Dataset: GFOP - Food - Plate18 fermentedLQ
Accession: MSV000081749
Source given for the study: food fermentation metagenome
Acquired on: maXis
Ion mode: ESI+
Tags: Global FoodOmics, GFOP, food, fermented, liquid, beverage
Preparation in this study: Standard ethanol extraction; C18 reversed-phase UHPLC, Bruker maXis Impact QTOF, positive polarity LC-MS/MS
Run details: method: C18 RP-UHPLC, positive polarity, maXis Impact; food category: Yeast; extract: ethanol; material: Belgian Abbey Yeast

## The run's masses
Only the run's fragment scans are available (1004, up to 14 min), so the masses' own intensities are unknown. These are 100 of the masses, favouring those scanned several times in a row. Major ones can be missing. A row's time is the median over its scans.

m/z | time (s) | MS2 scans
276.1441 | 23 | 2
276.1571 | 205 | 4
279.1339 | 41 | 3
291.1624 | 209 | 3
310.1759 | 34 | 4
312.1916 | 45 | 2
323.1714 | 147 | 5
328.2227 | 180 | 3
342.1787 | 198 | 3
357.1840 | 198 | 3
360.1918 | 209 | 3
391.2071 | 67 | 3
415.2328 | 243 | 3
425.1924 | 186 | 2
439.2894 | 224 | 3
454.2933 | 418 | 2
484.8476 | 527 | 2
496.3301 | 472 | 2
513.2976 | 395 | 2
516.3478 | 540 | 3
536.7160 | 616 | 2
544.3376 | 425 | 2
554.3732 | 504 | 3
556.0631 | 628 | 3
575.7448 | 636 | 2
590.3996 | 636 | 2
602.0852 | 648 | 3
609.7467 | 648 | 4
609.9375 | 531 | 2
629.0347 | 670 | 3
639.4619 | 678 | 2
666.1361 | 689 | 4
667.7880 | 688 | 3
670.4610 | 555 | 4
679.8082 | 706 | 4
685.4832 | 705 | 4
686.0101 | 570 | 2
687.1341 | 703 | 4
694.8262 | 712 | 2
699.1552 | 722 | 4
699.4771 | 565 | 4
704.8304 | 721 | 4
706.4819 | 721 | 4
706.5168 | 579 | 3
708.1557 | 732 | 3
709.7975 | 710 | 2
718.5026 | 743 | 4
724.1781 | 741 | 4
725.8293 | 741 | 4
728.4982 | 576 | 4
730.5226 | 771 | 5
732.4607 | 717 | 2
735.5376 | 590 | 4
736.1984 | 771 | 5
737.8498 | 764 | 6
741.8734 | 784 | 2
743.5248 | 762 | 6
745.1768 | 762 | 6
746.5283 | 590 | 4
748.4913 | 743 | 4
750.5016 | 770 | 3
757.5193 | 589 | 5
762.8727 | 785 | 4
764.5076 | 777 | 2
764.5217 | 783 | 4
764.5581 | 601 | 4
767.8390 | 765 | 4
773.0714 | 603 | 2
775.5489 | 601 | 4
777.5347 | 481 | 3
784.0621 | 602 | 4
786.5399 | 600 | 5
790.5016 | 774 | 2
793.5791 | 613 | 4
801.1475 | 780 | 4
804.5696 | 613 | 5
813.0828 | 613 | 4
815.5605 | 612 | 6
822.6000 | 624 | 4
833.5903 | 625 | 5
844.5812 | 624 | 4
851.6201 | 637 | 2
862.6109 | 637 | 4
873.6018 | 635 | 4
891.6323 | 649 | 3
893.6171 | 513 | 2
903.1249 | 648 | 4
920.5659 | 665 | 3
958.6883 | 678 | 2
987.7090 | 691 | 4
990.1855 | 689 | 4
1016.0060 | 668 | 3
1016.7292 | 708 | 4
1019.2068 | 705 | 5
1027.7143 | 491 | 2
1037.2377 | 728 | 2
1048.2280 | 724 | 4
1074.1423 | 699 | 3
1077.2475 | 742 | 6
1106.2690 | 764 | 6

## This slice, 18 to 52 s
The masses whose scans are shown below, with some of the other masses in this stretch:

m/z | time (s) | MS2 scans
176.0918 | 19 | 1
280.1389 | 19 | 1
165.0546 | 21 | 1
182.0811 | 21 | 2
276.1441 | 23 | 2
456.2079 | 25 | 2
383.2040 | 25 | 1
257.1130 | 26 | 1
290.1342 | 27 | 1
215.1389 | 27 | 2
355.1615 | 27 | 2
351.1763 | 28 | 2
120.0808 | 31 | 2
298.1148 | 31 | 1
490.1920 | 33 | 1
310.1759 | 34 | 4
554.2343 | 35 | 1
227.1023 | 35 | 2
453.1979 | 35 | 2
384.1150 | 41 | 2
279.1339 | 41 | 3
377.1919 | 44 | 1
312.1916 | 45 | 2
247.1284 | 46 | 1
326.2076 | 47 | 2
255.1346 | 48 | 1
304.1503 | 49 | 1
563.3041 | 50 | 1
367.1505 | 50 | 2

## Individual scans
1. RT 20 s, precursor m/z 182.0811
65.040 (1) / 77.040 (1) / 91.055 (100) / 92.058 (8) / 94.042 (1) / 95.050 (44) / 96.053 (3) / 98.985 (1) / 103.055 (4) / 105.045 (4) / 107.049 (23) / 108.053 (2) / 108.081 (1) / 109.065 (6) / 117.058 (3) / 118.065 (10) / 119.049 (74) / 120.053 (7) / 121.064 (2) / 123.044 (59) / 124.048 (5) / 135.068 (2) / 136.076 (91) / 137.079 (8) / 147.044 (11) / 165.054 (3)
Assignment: [M+H]+ of Tyrosine (C9H11NO3); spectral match. NC(Cc1ccc(O)cc1)C(=O)O. Compound class: Carboxylic acids and derivatives.
Fragment ions:
  m/z 91.055 C7H7+ benzyl/tropylium
  m/z 95.050 C6H7O+ (loss of C3H5NO2)
  m/z 103.055 C8H7+ (loss of CH5NO3)
  m/z 107.049 C7H7O+ hydroxybenzyl
  m/z 109.065 C7H9O+ (loss of C2H3NO2)
  m/z 118.065 C8H8N+ (loss of CH2O2 + H2O)
  m/z 119.049 C8H7O+ (loss of CH5NO2)
  m/z 123.044 C7H7O2+ (loss of C2H5NO)
  m/z 136.076 C8H10NO+ tyrosine immonium
  m/z 147.044 C9H7O2+ (loss of H2O + NH3)
  m/z 165.054 C9H9O3+ (loss of NH3)

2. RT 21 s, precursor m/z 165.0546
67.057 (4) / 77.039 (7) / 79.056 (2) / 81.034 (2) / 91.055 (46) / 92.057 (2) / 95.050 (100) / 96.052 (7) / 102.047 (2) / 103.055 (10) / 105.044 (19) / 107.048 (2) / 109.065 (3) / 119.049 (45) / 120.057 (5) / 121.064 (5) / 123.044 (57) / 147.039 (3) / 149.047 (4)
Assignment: Elutes with scan 1, and the two masses fit one molecule, C9H11NO3, as [M+H]+ there and [M+H-NH3]+ here. The ion is then C9H9O3+.
Fragment ions:
  m/z 77.039 C6H5+ (loss of C3H4O3)
  m/z 95.050 C6H7O+ (loss of C3H2O2)
  m/z 103.055 C8H7+ (loss of CH2O3)
  m/z 119.049 C8H7O+ (loss of CH2O2)
  m/z 123.044 C7H7O2+ (loss of C2H2O)

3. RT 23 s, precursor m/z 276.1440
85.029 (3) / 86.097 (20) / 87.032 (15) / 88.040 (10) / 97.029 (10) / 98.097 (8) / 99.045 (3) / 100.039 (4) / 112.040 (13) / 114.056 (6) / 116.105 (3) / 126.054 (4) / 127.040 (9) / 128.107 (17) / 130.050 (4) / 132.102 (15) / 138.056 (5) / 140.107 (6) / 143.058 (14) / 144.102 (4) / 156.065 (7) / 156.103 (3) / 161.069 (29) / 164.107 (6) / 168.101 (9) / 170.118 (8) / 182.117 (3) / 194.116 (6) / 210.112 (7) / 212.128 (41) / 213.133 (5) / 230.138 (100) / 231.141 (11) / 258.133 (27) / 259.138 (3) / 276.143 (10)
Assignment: Ion formula C12H22NO6+; adduct and structure open. (p = 1.00). Likely class: Carboxylic acids and derivatives.
Fragment ions:
  m/z 86.097 C5H12N+
  m/z 88.040 C3H6NO2+
  m/z 97.029 C5H5O2+
  m/z 98.097 C6H12N+
  m/z 112.040 C5H6NO2+
  m/z 114.056 C5H8NO2+
  m/z 127.040 C6H7O3+
  m/z 128.107 C7H14NO+
  m/z 132.102 C6H14NO2+
  m/z 138.056 C7H8NO2+
  m/z 140.107 C8H14NO+
  m/z 144.102 C7H14NO2+
  m/z 156.065 C7H10NO3+
  m/z 164.107 C10H14NO+
  m/z 168.101 C9H14NO2+
  m/z 170.118 C9H16NO2+
  m/z 210.112 C11H16NO3+
  m/z 212.128 C11H18NO3+ (loss of CH2O2 + H2O)
  m/z 230.138 C11H20NO4+ (loss of CH2O2)
  m/z 258.133 C12H20NO5+ (loss of H2O)
  m/z 276.143 C12H22NO6+ precursor

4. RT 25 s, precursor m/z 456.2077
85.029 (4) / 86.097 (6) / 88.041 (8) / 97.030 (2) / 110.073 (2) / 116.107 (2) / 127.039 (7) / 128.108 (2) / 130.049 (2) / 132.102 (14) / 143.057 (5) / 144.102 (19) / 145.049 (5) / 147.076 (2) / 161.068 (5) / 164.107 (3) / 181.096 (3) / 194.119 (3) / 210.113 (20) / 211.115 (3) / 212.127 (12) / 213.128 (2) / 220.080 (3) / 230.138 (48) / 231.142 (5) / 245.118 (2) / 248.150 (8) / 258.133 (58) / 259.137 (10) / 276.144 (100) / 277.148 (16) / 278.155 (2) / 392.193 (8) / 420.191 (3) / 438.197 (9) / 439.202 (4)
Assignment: Likely formula C18H33NO12 ([M+H]+, ion C18H34NO12+). (p = 0.98).
Fragment ions:
  m/z 86.097 C5H12N+
  m/z 127.039 C6H7O3+
  m/z 132.102 C6H14NO2+
  m/z 144.102 C7H14NO2+
  m/z 210.113 C11H16NO3+
  m/z 212.127 C11H18NO3+
  m/z 230.138 C11H20NO4+
  m/z 248.150 C11H22NO5+
  m/z 258.133 C12H20NO5+
  m/z 276.144 C12H22NO6+
  m/z 392.193 C17H30NO9+ (loss of CH2O2 + H2O)
  m/z 438.197 C18H32NO11+ (loss of H2O)
Candidates for C18H33NO12 [M+H]+, with the chance of each:
  CC(C)CC(NCC1(O)OCC(O)C(OC2OC(CO)C(O)C(O)C2O)C1O)C(=O)O 0.23
  CC(C)CC(NCC1(O)OC(CO)C(OC2OC(CO)C(O)C(O)C2O)C1O)C(=O)O 0.13
  not listed 0.64

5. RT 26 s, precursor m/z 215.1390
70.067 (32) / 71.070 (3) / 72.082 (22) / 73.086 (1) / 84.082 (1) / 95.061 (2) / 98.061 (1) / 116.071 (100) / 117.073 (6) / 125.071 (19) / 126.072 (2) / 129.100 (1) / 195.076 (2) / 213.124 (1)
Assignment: Likely formula C10H18N2O3 ([M+H]+, ion C10H19N2O3+). (p = 1.00). Likely class: Carboxylic acids and derivatives.
Fragment ions:
  m/z 116.071 C5H10NO2+ (loss of C5H9NO)
  m/z 125.071 C6H9N2O+ (loss of C4H10O2)

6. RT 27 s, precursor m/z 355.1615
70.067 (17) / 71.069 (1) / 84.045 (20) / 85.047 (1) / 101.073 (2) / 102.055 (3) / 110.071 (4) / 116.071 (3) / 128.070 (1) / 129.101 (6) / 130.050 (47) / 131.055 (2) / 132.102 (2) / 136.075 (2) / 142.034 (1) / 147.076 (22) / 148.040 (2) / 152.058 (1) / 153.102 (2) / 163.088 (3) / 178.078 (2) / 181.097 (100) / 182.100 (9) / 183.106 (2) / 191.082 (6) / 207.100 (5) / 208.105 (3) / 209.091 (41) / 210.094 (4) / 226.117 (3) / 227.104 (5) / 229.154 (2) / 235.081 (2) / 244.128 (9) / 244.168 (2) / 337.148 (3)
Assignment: Likely formula C15H22N4O6 ([M+H]+, ion C15H23N4O6+). (p = 0.91).
Fragment ions:
  m/z 84.045 C4H6NO+
  m/z 110.071 C5H8N3+
  m/z 130.050 C5H8NO3+
  m/z 147.076 C5H11N2O3+
  m/z 181.097 C9H13N2O2+
  m/z 191.082 C10H11N2O2+
  m/z 209.091 C10H13N2O3+
Candidates, with the chance of each:
  NC(=O)CCC(NC(=O)C1CCCN1C(=O)C1CCC(=O)N1)C(=O)O as [M+H]+ (in silico) 0.19
  Glu-Pro-Gln, NC(=O)CCC(NC(=O)C1CCCN1C(=O)C(N)CCC(=O)O)C(=O)O as [M+H-H2O]+ 0.09
  not listed 0.72

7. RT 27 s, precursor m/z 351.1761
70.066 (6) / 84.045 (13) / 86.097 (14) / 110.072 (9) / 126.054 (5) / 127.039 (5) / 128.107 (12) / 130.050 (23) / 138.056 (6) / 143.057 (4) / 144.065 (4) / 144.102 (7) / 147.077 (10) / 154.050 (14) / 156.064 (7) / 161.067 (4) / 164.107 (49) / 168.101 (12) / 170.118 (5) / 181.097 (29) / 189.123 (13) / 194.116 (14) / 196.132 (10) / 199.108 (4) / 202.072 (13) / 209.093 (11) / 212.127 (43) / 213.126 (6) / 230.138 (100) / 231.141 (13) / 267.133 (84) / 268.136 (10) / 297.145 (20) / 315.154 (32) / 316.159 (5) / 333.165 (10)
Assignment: Likely formula C14H26N2O8 ([M+H]+, ion C14H27N2O8+). (p = 0.98). Likely class: Carboxylic acids and derivatives.
Fragment ions:
  m/z 70.066 C4H8N+
  m/z 84.045 C4H6NO+
  m/z 86.097 C5H12N+
  m/z 127.039 C6H7O3+
  m/z 128.107 C7H14NO+
  m/z 130.050 C5H8NO3+
  m/z 144.065 C6H10NO3+
  m/z 144.102 C7H14NO2+
  m/z 147.077 C5H11N2O3+
  m/z 154.050 C7H8NO3+
  m/z 164.107 C10H14NO+
  m/z 168.101 C9H14NO2+
  m/z 170.118 C9H16NO2+
  m/z 181.097 C9H13N2O2+
  m/z 189.123 C8H17N2O3+
  m/z 199.108 C9H15N2O3+
  m/z 202.072 C8H12NO5+
  m/z 212.127 C11H18NO3+
  m/z 230.138 C11H20NO4+
  m/z 267.133 C13H19N2O4+
  m/z 297.145 C14H21N2O5+ (loss of 3 H2O)
  m/z 333.165 C14H25N2O7+ (loss of H2O)
Candidates for C14H26N2O8 [M+H]+, with the chance of each:
  CC(C)CC(NCC(=O)C(O)C(O)C(O)CO)C(=O)NCC(=O)O (in silico) 0.10
  CCC(C)C(NCC(=O)C(O)C(O)C(O)CO)C(=O)NCC(=O)O (in silico) 0.04
  not listed 0.86

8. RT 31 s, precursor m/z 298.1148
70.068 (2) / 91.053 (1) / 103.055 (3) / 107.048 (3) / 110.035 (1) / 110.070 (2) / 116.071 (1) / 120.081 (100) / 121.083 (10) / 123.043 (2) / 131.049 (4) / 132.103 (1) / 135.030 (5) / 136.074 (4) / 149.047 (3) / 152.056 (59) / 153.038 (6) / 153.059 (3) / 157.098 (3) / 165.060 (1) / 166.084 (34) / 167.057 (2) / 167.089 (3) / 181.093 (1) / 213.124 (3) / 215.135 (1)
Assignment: Best ion formula, uncertain: C11H16N5O5+. (p = 0.54).
Fragment ions:
  m/z 120.081 C8H10N+
  m/z 152.056 C5H6N5O+

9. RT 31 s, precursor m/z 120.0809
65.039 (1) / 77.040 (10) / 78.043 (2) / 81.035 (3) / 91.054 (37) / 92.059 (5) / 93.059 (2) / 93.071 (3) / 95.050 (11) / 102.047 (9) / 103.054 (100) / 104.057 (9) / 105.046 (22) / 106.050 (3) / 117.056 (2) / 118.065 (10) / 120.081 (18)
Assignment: Ion formula C8H10N+; adduct and structure open. (p = 1.00).
Fragment ions:
  m/z 77.040 C6H5+ (loss of C2H5N)
  m/z 91.054 C7H7+ (loss of CH3N)
  m/z 103.054 C8H7+ (loss of NH3)
  m/z 120.081 C8H10N+ precursor

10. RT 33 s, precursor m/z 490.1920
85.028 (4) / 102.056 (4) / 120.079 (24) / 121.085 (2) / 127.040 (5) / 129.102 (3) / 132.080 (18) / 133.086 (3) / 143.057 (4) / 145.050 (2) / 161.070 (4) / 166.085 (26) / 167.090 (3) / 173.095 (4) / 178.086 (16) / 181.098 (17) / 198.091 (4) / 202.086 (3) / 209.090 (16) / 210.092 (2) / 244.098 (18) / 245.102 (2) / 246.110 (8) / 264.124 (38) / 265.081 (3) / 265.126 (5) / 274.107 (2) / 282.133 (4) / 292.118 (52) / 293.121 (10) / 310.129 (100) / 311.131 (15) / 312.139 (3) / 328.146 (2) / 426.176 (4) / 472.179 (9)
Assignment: Likely formula C21H31NO12 ([M+H]+, ion C21H32NO12+). (p = 0.98). Likely class: Carboxylic acids and derivatives.
Fragment ions:
  m/z 132.080 C9H10N+
  m/z 166.085 C9H12NO2+
  m/z 178.086 C10H12NO2+
  m/z 198.091 C13H12NO+
  m/z 244.098 C14H14NO3+
  m/z 264.124 C14H18NO4+
  m/z 292.118 C15H18NO5+
  m/z 310.129 C15H20NO6+
  m/z 426.176 C20H28NO9+ (loss of CH2O2 + H2O)
  m/z 472.179 C21H30NO11+ (loss of H2O)
Candidates for C21H31NO12 [M+H]+, with the chance of each:
  O=C(O)C(Cc1ccccc1)NCC1(O)OCC(O)C(OC2OC(CO)C(O)C(O)C2O)C1O 0.24
  O=C(O)C(Cc1ccccc1)NCC1(O)OC(CO)C(OC2OC(CO)C(O)C(O)C2O)C1O (in silico) 0.06
  not listed 0.70

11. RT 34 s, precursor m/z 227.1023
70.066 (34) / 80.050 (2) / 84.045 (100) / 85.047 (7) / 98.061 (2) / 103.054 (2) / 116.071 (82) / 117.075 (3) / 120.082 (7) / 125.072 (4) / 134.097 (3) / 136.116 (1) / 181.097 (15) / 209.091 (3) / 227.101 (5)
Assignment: [M+H]+, C10H14N2O4, N1C(=O)CCC1C(=O)N1CCCC1C(=O)O, PyroGlu-Pro [level 2]. (Organic acids and derivatives / Carboxylic acids and derivatives).
Fragment ions:
  m/z 70.066 C4H8N+ pyrrolinium (proline/pyrrolidine immonium)
  m/z 84.045 C4H6NO+
  m/z 116.071 C5H10NO2+
  m/z 181.097 C9H13N2O2+ (loss of CH2O2)
  m/z 209.091 C10H13N2O3+ (loss of H2O)
  m/z 227.101 C10H15N2O4+ precursor

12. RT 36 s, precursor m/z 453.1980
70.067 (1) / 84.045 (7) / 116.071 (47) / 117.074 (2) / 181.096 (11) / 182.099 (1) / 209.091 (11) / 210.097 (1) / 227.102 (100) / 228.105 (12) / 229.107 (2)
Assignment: Comes out with scan 11, and the two masses fit one molecule, C10H14N2O4, as [M+H]+ there and [2M+H]+ here. The ion is then C20H29N4O8+.
Fragment ions:
  m/z 84.045 C4H6NO+
  m/z 116.071 C5H10NO2+
  m/z 181.096 C9H13N2O2+
  m/z 227.102 C10H15N2O4+

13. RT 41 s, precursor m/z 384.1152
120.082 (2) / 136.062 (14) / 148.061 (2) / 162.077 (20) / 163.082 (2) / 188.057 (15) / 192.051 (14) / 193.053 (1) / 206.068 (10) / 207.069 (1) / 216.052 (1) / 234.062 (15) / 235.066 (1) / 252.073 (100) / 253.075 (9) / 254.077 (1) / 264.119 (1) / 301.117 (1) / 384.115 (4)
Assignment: S-N6-succinyladenosine, C14H17N5O8, [M+H]+, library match (level 2). SMILES O=C(O)CC(Nc1ncnc2c1ncn2C1OC(CO)C(O)C1O)C(=O)O A positional isomer or stereoisomer could give the same spectrum. Compound class: Nucleosides, nucleotides, and analogues / Purine nucleosides.
Fragment ions:
  m/z 136.062 C5H6N5+ protonated adenine
  m/z 162.077 C7H8N5+
  m/z 188.057 C8H6N5O+
  m/z 192.051 C7H6N5O2+
  m/z 206.068 C8H8N5O2+
  m/z 216.052 C9H6N5O2+
  m/z 234.062 C9H8N5O3+
  m/z 252.073 C9H10N5O4+
  m/z 384.115 C14H18N5O8+ precursor

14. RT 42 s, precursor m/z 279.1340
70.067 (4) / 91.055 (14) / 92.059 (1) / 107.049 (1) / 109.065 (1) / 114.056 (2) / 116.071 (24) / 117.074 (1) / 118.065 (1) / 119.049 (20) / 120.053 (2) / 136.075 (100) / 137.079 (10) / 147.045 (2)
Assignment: [M+H]+, C14H18N2O4, C1CCN(C(=O)C(N)Cc2ccc(O)cc2)C1C(=O)O, tyrosyl-proline [level 2] Stereochemistry is not determined. Class: Organic acids and derivatives / Carboxylic acids and derivatives.
Fragment ions:
  m/z 91.055 C7H7+ benzyl/tropylium
  m/z 114.056 C5H8NO2+
  m/z 116.071 C5H10NO2+
  m/z 118.065 C8H8N+
  m/z 119.049 C8H7O+
  m/z 136.075 C8H10NO+ tyrosine immonium
  m/z 147.045 C9H7O2+

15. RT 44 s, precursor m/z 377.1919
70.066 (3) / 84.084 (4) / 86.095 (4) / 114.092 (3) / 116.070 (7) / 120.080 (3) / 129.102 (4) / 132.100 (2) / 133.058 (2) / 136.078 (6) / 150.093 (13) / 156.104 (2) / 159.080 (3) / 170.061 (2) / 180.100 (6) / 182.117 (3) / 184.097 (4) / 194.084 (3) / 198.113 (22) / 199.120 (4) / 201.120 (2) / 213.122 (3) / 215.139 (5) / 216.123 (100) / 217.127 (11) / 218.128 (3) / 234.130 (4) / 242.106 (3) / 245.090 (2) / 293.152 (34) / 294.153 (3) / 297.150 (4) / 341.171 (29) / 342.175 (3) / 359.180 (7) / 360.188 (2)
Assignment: Likely formula C16H28N2O8 ([M+H]+, ion C16H29N2O8+). (p = 0.98). Likely class: Carboxylic acids and derivatives.
Fragment ions:
  m/z 116.070 C5H10NO2+
  m/z 198.113 C10H16NO3+
  m/z 215.139 C10H19N2O3+
  m/z 216.123 C10H18NO4+
  m/z 341.171 C16H25N2O6+ (loss of 2 H2O)
  m/z 359.180 C16H27N2O7+ (loss of H2O)
Candidates for C16H28N2O8 [M+H]+, with the chance of each:
  CC(C)C(NCC(=O)C(O)C(O)C(O)CO)C(=O)N1CCCC1C(=O)O (in silico) 0.14
  not listed 0.86

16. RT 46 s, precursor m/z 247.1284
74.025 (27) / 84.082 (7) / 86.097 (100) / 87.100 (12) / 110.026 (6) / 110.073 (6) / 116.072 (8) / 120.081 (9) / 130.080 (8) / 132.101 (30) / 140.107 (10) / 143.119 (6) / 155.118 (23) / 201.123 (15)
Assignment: Neutral losses: CH2O2 to 201.123. By mass alone: 155.118 C8H15N2O+, 140.107 C8H14NO+.

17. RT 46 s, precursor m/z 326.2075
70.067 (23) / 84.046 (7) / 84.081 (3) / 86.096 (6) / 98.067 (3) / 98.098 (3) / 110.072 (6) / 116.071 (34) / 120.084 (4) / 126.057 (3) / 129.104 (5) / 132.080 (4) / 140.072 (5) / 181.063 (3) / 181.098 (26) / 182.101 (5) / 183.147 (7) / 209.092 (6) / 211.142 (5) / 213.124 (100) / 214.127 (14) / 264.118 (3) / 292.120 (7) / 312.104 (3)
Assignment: By mass alone: 116.071 C5H10NO2+, 86.096 C5H12N+. Formula candidates: C16H28N3O4+ 0.31.

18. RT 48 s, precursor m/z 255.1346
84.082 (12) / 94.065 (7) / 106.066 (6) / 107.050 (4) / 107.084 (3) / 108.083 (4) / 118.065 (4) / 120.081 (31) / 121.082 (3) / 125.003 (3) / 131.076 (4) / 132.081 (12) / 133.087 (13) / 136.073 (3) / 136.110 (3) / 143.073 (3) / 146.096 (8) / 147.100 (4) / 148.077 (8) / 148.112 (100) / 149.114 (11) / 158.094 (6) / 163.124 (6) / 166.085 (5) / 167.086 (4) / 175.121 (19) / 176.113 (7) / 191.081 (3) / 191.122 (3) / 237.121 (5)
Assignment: Likely formula C12H18N2O4 ([M+H]+, ion C12H19N2O4+). (p = 0.88).
Fragment ions:
  m/z 94.065 C6H8N+
  m/z 120.081 C8H10N+
  m/z 132.081 C9H10N+
  m/z 146.096 C10H12N+
  m/z 148.112 C10H14N+
  m/z 163.124 C10H15N2+ (loss of C2H4O4)

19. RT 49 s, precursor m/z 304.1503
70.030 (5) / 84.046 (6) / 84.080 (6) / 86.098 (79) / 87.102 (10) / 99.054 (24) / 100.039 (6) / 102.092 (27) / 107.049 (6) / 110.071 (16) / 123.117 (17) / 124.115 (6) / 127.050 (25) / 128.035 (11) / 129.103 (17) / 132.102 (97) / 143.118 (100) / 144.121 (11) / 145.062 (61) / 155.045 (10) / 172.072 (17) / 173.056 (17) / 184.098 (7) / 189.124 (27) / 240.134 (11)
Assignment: Likely formula C12H21N3O6 ([M+H]+, ion C12H22N3O6+). (p = 0.96).
Fragment ions:
  m/z 70.030 C3H4NO+
  m/z 84.080 C5H10N+
  m/z 100.039 C4H6NO2+
  m/z 102.092 C5H12NO+
  m/z 107.049 C7H7O+
  m/z 110.071 C5H8N3+
  m/z 123.117 C9H15+
  m/z 127.050 C5H7N2O2+
  m/z 128.035 C5H6NO3+
  m/z 129.103 C6H13N2O+
  m/z 132.102 C6H14NO2+
  m/z 143.118 C7H15N2O+
  m/z 155.045 C6H7N2O3+
  m/z 172.072 C6H10N3O3+
  m/z 173.056 C6H9N2O4+
  m/z 189.124 C8H17N2O3+
  m/z 240.134 C11H18N3O3+ (loss of CH2O2 + H2O)

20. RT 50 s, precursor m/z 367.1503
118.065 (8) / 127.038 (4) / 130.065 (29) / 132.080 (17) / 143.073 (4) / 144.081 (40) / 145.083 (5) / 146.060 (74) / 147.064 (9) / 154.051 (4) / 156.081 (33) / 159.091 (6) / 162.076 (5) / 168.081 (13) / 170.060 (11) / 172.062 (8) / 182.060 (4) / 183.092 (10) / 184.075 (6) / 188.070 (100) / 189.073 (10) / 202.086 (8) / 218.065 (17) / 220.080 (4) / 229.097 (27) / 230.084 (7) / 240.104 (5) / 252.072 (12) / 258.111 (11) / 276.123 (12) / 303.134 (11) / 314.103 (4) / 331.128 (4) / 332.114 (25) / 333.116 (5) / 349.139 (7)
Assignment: C17H22N2O7, [M+H]+: 1-beta-D-Glucopyranosyl-L-tryptophan or an isomer (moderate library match). NC(Cc1cn(C2OC(CO)C(O)C(O)C2O)c2ccccc12)C(=O)O. Compound class: Nucleosides, nucleotides, and analogues > Nucleoside and nucleotide analogues.
Fragment ions:
  m/z 118.065 C8H8N+
  m/z 130.065 C9H8N+
  m/z 132.080 C9H10N+
  m/z 144.081 C10H10N+
  m/z 146.060 C9H8NO+
  m/z 154.051 C7H8NO3+
  m/z 156.081 C11H10N+
  m/z 159.091 C10H11N2+
  m/z 168.081 C12H10N+
  m/z 170.060 C11H8NO+
  m/z 182.060 C12H8NO+
  m/z 183.092 C12H11N2+
  m/z 184.075 C12H10NO+
  m/z 188.070 C11H10NO2+
  m/z 202.086 C12H12NO2+
  m/z 218.065 C8H12NO6+
  m/z 229.097 C13H13N2O2+
  m/z 258.111 C12H18O6+•
  m/z 276.123 C15H18NO4+ (loss of C2H5NO3)
  m/z 303.134 C16H19N2O4+ (loss of CH2O2 + H2O)
  m/z 314.103 C17H16NO5+ (loss of 2 H2O + NH3)
  m/z 332.114 C17H18NO6+ (loss of H2O + NH3)

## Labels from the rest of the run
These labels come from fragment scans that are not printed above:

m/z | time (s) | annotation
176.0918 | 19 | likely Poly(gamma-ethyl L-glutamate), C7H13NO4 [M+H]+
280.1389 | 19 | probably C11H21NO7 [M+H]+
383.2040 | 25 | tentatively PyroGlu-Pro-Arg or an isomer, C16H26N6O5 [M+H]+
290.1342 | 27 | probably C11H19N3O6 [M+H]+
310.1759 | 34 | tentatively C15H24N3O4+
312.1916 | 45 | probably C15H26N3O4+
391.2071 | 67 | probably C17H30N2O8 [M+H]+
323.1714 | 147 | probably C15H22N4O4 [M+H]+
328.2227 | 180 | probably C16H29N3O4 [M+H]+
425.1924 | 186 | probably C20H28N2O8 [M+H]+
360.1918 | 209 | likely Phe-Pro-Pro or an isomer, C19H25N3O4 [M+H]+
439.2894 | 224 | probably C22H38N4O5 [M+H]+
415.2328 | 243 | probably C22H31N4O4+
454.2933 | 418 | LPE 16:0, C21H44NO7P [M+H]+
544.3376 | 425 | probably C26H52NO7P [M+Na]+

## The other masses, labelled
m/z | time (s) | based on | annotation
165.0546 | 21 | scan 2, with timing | probably [M+H-NH3]+ of the molecule that gives 182.0811 (putatively Tyrosine)
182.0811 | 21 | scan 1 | putatively Tyrosine, C9H11NO3 [M+H]+
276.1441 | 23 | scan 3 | C12H22NO6+
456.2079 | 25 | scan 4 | probably C18H33NO12 [M+H]+
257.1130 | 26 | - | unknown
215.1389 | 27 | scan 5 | probably C10H18N2O3 [M+H]+
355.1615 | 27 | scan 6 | probably C15H22N4O6 [M+H]+
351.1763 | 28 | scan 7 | probably C14H26N2O8 [M+H]+
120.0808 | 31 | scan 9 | C8H10N+
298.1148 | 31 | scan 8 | tentatively C11H16N5O5+
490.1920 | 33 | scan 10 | probably C21H31NO12 [M+H]+
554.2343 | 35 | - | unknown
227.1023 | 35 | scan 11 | putatively PyroGlu-Pro, C10H14N2O4 [M+H]+
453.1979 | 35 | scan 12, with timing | probably [2M+H]+ of the molecule that gives 227.1023 (putatively PyroGlu-Pro)
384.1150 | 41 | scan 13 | putatively S-N6-succinyladenosine, C14H17N5O8 [M+H]+
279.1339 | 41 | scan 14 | putatively tyrosyl-proline, C14H18N2O4 [M+H]+
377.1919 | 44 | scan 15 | probably C16H28N2O8 [M+H]+
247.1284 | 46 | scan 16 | unknown
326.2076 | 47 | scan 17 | unknown
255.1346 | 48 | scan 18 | probably C12H18N2O4 [M+H]+
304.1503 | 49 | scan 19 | probably C12H21N3O6 [M+H]+
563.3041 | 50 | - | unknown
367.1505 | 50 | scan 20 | tentatively 1-beta-D-Glucopyranosyl-L-tryptophan or an isomer, C17H22N2O7 [M+H]+
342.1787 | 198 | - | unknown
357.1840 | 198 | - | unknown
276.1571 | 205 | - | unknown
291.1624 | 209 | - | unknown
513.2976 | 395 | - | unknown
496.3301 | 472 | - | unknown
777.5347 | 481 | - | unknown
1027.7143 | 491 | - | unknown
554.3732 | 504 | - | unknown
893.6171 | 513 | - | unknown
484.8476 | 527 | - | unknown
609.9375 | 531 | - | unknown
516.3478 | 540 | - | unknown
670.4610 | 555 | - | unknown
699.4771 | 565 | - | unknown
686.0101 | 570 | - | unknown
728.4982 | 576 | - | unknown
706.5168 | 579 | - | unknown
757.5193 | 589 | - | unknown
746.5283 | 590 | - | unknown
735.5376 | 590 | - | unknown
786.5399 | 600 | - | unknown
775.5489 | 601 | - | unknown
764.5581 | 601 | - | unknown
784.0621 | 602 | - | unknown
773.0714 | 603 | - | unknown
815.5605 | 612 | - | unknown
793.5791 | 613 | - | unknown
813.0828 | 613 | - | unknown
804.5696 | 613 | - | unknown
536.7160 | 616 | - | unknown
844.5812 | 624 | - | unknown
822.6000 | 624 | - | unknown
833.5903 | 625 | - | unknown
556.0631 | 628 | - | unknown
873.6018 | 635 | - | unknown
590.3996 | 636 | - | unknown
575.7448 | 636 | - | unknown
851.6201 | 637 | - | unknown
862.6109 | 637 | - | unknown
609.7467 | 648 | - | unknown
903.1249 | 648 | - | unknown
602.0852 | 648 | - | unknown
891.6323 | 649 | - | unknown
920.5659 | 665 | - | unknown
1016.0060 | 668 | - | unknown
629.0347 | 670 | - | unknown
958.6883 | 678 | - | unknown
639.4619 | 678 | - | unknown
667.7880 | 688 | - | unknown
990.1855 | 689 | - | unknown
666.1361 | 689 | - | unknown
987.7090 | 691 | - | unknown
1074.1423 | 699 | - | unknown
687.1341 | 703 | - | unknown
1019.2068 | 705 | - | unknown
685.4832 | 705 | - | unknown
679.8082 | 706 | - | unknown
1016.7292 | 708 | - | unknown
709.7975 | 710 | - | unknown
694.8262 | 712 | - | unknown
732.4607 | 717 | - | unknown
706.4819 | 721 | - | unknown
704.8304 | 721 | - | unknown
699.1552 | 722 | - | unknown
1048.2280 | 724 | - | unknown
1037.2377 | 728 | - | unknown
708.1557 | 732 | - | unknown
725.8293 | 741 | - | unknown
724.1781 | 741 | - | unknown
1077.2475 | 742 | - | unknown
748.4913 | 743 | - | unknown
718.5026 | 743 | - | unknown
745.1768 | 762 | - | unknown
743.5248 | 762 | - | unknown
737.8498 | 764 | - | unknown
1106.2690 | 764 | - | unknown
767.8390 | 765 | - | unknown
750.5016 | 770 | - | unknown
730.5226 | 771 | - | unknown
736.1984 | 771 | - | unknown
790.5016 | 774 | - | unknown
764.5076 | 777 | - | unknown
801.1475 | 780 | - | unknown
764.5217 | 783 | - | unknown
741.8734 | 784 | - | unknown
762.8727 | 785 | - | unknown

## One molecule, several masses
- At 21 s, 2 masses probably come from one molecule, putatively Tyrosine (C9H11NO3): 182.0811 [M+H]+ and 165.0546 [M+H-NH3]+.
- At 35 s, 2 masses probably come from one molecule, putatively PyroGlu-Pro (C10H14N2O4): 227.1023 [M+H]+ and 453.1979 [2M+H]+.